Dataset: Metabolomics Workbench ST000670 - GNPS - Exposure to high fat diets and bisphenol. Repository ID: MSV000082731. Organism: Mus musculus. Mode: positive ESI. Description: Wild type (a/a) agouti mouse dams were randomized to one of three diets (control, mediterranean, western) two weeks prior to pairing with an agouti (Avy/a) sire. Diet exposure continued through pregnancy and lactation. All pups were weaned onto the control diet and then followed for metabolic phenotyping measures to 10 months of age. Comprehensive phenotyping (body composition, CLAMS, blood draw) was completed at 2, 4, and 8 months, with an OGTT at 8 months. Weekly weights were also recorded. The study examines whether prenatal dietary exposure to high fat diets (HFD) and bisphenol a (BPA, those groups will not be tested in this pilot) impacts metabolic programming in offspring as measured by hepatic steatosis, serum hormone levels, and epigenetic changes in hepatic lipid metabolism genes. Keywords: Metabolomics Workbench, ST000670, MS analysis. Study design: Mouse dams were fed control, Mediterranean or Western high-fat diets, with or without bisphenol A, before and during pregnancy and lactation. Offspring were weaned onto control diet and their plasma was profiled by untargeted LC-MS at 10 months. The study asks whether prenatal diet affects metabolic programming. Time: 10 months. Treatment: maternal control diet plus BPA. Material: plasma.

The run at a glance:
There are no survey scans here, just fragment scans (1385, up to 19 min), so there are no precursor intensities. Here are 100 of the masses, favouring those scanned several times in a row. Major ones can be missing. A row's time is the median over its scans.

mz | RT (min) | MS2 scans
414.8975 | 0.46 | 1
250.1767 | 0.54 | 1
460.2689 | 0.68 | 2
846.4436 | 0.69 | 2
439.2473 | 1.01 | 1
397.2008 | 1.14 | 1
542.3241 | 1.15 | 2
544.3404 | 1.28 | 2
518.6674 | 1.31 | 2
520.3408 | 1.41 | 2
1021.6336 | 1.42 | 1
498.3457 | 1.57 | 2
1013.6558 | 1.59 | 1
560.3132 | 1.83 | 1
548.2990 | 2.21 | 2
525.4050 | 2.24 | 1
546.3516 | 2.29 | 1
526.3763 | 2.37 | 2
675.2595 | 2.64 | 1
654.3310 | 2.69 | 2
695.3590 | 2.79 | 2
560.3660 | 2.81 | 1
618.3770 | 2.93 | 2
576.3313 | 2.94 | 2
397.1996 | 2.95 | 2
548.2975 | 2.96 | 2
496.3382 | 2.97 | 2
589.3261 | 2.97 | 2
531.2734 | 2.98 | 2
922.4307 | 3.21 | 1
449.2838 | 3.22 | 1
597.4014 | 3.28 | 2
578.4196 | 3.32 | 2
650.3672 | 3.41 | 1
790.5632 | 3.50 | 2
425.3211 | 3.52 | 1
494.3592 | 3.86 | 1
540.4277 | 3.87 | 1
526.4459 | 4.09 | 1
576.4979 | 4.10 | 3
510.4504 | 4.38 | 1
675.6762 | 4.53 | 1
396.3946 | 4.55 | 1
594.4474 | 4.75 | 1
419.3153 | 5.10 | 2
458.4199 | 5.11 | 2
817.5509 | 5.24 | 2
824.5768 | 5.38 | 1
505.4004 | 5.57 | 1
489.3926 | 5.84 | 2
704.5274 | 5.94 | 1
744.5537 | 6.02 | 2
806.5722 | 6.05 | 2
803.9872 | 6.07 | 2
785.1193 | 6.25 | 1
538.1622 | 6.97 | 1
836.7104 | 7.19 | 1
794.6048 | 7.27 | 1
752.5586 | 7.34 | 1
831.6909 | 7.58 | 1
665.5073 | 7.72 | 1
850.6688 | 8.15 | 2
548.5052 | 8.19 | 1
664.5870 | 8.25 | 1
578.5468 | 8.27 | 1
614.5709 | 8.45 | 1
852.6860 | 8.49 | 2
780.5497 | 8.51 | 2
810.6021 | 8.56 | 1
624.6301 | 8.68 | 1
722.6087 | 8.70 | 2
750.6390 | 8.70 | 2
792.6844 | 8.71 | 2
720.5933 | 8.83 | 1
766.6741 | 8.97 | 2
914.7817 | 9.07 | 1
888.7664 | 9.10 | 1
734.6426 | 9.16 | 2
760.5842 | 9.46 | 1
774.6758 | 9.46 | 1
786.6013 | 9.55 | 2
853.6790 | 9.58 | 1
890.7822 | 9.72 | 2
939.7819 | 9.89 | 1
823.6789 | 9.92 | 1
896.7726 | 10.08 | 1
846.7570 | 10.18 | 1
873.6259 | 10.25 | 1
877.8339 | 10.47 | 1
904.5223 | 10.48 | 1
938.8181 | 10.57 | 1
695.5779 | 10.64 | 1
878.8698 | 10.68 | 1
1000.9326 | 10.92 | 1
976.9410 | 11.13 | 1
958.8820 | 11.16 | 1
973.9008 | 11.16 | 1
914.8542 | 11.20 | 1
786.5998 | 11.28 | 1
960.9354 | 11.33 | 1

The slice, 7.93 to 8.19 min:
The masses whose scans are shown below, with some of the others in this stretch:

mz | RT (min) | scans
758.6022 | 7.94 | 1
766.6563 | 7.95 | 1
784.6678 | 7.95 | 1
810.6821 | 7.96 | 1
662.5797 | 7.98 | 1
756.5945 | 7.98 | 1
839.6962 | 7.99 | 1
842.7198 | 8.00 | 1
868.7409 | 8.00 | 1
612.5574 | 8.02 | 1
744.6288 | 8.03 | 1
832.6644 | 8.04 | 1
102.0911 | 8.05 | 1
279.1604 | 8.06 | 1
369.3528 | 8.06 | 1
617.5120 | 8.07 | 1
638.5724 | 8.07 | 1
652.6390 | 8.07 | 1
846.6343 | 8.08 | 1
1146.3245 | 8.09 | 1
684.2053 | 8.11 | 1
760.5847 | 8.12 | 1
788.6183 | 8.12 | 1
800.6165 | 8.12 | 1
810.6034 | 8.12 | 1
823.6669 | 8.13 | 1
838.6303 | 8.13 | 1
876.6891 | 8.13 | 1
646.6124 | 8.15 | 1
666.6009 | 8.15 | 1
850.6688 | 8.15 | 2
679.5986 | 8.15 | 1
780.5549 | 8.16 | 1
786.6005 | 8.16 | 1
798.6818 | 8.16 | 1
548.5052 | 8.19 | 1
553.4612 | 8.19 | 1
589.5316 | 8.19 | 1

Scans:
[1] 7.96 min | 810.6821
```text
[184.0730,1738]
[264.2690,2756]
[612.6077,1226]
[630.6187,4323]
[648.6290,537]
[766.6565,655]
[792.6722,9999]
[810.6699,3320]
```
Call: A weak lead: HexCer 42:2;O2, C48H91NO8, [M+H]+.
Peak assignments: 792.6722 C48H90NO7+ (H2O lost) | 766.6565 C46H88NO7+ (C2H4O lost) | 648.6290 C42H82NO3+ (C6H10O5 lost) | 630.6187 C42H80NO2+ (C6H12O6 lost) | 612.6077 C42H78NO+ (C6H14O7 lost) | 264.2690 C18H34N+

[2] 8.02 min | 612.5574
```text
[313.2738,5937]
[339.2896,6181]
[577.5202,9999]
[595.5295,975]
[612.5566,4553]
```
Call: Level 3: DG 16:0_18:1 | C37H70O5 | [M+NH4]+.
Peak assignments: 612.5566 C37H74NO5+ precursor | 595.5295 C37H71O5+ (NH3 lost) | 577.5202 C37H69O4+ (H2O + NH3 lost) | 339.2896 C21H39O3+ | 313.2738 C19H37O3+

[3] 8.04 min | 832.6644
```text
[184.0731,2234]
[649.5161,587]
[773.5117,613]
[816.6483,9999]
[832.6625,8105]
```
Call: Appears at about the same time as scan 1, and together they fit one molecule, C48H91NO8, as [M+H]+ there and [M+Na]+ here. A weak lead: HexCer 42:2;O2, C48H91NO8, [M+Na]+. This ion alone may not settle the call.
Peak assignments: 832.6625 C48H91NNaO8+ precursor | 816.6483 C48H89NaO8+•

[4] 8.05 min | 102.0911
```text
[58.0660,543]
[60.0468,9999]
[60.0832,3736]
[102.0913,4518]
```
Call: Best ion formula, uncertain: C5H12NO+.

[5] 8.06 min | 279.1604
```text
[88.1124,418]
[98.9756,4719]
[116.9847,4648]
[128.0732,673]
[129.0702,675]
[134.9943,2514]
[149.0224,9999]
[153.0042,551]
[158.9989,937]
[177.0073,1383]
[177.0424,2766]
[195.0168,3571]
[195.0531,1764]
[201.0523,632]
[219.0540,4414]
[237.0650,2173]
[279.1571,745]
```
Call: C16H23O4+; most likely C16H22O4 as [M+H]+. No structure assigned. Some main peaks are unassigned, so the spectrum may be mixed.

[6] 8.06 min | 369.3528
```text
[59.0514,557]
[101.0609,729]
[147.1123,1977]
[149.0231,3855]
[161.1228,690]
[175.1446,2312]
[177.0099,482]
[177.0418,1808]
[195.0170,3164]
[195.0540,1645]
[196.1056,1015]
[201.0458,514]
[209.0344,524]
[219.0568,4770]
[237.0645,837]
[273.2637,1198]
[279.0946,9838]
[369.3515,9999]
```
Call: Composition C27H45+; not identified further. This scan alone may not settle the call. Some main peaks are unassigned, so the spectrum may be mixed.

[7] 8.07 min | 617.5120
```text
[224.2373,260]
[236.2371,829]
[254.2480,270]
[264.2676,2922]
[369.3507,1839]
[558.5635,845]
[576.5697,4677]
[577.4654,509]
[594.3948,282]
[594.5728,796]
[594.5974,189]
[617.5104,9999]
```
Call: Comes out with scan 2, and together they fit one molecule, C37H70O5, as [M+NH4]+ there and [M+Na]+ here. So this ion is probably C37H70NaO5+.

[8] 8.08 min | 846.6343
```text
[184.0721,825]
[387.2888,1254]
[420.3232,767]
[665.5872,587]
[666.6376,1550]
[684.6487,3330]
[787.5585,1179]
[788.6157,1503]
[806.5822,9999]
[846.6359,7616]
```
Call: Best ion formula, uncertain: C48H90NNaO7P+. This scan alone may not settle the call.

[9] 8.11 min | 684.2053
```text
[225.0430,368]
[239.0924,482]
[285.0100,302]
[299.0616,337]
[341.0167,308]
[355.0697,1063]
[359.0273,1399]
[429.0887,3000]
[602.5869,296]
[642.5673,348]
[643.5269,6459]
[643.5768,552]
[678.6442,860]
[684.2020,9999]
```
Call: Reads as siloxane background ion.

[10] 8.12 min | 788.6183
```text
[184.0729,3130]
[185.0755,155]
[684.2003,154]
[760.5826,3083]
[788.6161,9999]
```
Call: Lipid: PC 36:1 (C44H86NO8P, [M+H]+).
Peak assignments: 788.6161 C44H87NO8P+ precursor | 760.5826 C42H83NO8P+ (C2H4 lost) | 184.0729 C5H15NO4P+

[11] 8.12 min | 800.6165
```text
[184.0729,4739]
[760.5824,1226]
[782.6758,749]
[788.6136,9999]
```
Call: Best ion formula, uncertain: C45H87NO8P+.
Peak assignments: 760.5824 C42H83NO8P+ (C3H4 lost) | 184.0729 C5H15NO4P+

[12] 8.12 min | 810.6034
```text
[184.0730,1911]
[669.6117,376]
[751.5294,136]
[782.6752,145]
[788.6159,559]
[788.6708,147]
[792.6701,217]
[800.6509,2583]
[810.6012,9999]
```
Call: Comes out with scan 10, and the two masses fit one molecule, C44H86NO8P, as [M+H]+ there and [M+Na]+ here. So this ion is probably C44H86NNaO8P+.

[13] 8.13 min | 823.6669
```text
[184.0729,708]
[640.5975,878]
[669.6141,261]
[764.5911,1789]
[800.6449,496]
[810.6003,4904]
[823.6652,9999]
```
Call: Composition C46H93N2NaO6P+; not identified further.

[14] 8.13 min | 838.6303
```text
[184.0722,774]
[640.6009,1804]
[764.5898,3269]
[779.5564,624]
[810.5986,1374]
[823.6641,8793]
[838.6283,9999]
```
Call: Best ion formula, uncertain: C46H90NNaO8P+. This scan alone may not settle the call.

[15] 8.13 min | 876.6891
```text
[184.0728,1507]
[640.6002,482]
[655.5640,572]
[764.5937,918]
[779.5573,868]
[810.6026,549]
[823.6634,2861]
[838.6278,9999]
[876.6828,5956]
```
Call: Best ion formula, uncertain: C52H95NO7P+. This scan alone may not settle the call.

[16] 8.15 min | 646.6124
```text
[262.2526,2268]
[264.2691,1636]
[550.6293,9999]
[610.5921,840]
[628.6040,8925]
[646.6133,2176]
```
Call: Composition C42H80NO3+; not identified further. Likely class: Sphingolipids.
Peak assignments: 646.6133 C42H80NO3+ precursor | 628.6040 C42H78NO2+ (H2O lost) | 610.5921 C42H76NO+ (2 H2O lost) | 264.2691 C18H34N+ | 262.2526 C18H32N+

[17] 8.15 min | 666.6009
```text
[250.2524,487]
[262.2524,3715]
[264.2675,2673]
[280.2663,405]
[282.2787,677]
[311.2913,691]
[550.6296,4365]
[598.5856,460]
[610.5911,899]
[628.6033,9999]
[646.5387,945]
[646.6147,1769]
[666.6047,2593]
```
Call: Best ion formula, uncertain: C41H80NO5+.

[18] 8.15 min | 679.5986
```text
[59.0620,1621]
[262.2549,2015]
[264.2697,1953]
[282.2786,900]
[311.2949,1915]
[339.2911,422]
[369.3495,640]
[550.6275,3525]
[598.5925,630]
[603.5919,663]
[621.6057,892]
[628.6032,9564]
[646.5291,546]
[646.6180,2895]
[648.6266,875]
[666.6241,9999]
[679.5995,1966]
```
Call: Reads as inorganic or metal-containing ion.

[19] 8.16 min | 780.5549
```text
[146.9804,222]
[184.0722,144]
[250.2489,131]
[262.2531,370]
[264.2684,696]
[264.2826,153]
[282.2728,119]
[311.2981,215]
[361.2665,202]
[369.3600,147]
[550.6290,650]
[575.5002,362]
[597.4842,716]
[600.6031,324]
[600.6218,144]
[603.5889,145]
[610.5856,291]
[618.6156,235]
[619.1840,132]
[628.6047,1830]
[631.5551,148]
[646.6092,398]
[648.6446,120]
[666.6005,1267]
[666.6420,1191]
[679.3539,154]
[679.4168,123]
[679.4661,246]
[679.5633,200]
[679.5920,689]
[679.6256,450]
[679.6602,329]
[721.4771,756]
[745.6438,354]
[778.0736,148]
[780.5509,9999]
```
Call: Best ion formula, uncertain: C42H80NNaO8P+.
Peak assignments: 780.5509 C42H80NNaO8P+ precursor | 721.4771 C39H71NaO8P+ (C3H9N lost) | 666.6005 C41H80NO5+ (CNaO3P lost) | 628.6047 C40H79NNaO2+ (C2HO6P lost) | 618.6156 C41H80NO2+ (CNaO6P lost) | 610.5856 C40H77NNaO+ (C2H3O7P lost) | 264.2684 C18H34N+ | 262.2531 C18H32N+ | 250.2489 C15H33NNa+

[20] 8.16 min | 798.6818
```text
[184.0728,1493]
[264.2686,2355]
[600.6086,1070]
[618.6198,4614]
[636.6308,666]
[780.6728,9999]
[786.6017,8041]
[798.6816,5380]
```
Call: C47H92NO8+; most likely C47H91NO8 as [M+H]+. No structure assigned.
Peak assignments: 798.6816 C47H92NO8+ precursor | 780.6728 C47H90NO7+ (H2O lost) | 636.6308 C41H82NO3+ (C6H10O5 lost) | 618.6198 C41H80NO2+ (C6H12O6 lost) | 600.6086 C41H78NO+ (C6H14O7 lost) | 264.2686 C18H34N+

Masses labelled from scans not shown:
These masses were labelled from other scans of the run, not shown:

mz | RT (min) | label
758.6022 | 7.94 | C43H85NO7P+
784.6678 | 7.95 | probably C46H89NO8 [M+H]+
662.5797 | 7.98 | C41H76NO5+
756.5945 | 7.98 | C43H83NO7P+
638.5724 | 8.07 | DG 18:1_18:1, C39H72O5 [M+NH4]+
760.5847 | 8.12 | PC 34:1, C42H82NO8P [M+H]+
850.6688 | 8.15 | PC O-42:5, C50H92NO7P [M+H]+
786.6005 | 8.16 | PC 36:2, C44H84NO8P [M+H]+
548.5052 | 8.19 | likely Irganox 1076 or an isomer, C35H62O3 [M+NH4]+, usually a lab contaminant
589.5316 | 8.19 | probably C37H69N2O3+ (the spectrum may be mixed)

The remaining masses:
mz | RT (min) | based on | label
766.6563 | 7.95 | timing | probably [M+H-H2O]+ of the molecule that gives 784.6678 (C46H89NO8)
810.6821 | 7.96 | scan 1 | tentatively HexCer 42:2;O2, C48H91NO8 [M+H]+
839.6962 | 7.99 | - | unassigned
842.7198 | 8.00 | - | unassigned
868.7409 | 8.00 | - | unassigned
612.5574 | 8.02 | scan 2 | DG 16:0_18:1, C37H70O5 [M+NH4]+
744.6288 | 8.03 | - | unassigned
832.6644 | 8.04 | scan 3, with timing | probably [M+Na]+ of the molecule that gives 810.6821 (tentatively HexCer 42:2;O2)
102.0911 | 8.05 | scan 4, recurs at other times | tentatively C5H12NO+ (perhaps background, or a peak's tail)
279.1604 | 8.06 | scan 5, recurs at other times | probably C16H22O4 [M+H]+ (the spectrum may be mixed) (perhaps background, or a peak's tail)
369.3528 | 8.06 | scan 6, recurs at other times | probably C27H45+ (the spectrum may be mixed) (perhaps background, or a peak's tail)
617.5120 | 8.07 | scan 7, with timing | probably [M+Na]+ of the molecule that gives 612.5574 (DG 16:0_18:1)
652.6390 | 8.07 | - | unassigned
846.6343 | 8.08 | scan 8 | tentatively C48H90NNaO7P+
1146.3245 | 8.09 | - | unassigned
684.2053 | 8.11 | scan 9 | probably a siloxane background ion
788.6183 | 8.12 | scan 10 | PC 36:1, C44H86NO8P [M+H]+
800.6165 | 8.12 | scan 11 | tentatively C45H87NO8P+
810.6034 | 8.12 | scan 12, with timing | probably [M+Na]+ of the molecule that gives 788.6183 (PC 36:1)
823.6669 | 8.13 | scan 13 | probably C46H93N2NaO6P+
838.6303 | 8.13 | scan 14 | tentatively C46H90NNaO8P+
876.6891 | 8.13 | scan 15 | tentatively C52H95NO7P+
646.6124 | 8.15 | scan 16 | C42H80NO3+
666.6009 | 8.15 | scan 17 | tentatively C41H80NO5+
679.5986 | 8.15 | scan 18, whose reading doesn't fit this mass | unassigned
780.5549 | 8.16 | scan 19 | tentatively C42H80NNaO8P+
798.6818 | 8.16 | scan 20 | probably C47H91NO8 [M+H]+
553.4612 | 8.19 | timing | probably [M+Na]+ of the molecule that gives 548.5052 (likely Irganox 1076 or an isomer), usually a lab contaminant

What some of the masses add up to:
- At 7.95 min, 2 masses probably come from one molecule, C46H89NO8: 784.6678 [M+H]+ and 766.6563 [M+H-H2O]+.
- At 7.96 min, 2 masses probably come from one molecule, tentatively HexCer 42:2;O2 (C48H91NO8): 810.6821 [M+H]+ and 832.6644 [M+Na]+.
- At 8.02 min, 2 masses probably come from one molecule, DG 16:0_18:1 (C37H70O5): 612.5574 [M+NH4]+ and 617.5120 [M+Na]+.
- At 8.12 min, 2 masses probably come from one molecule, PC 36:1 (C44H86NO8P): 788.6183 [M+H]+ and 810.6034 [M+Na]+.
- At 8.19 min, 2 masses probably come from one molecule, likely Irganox 1076 or an isomer (C35H62O3), usually a lab contaminant: 548.5052 [M+NH4]+ and 553.4612 [M+Na]+.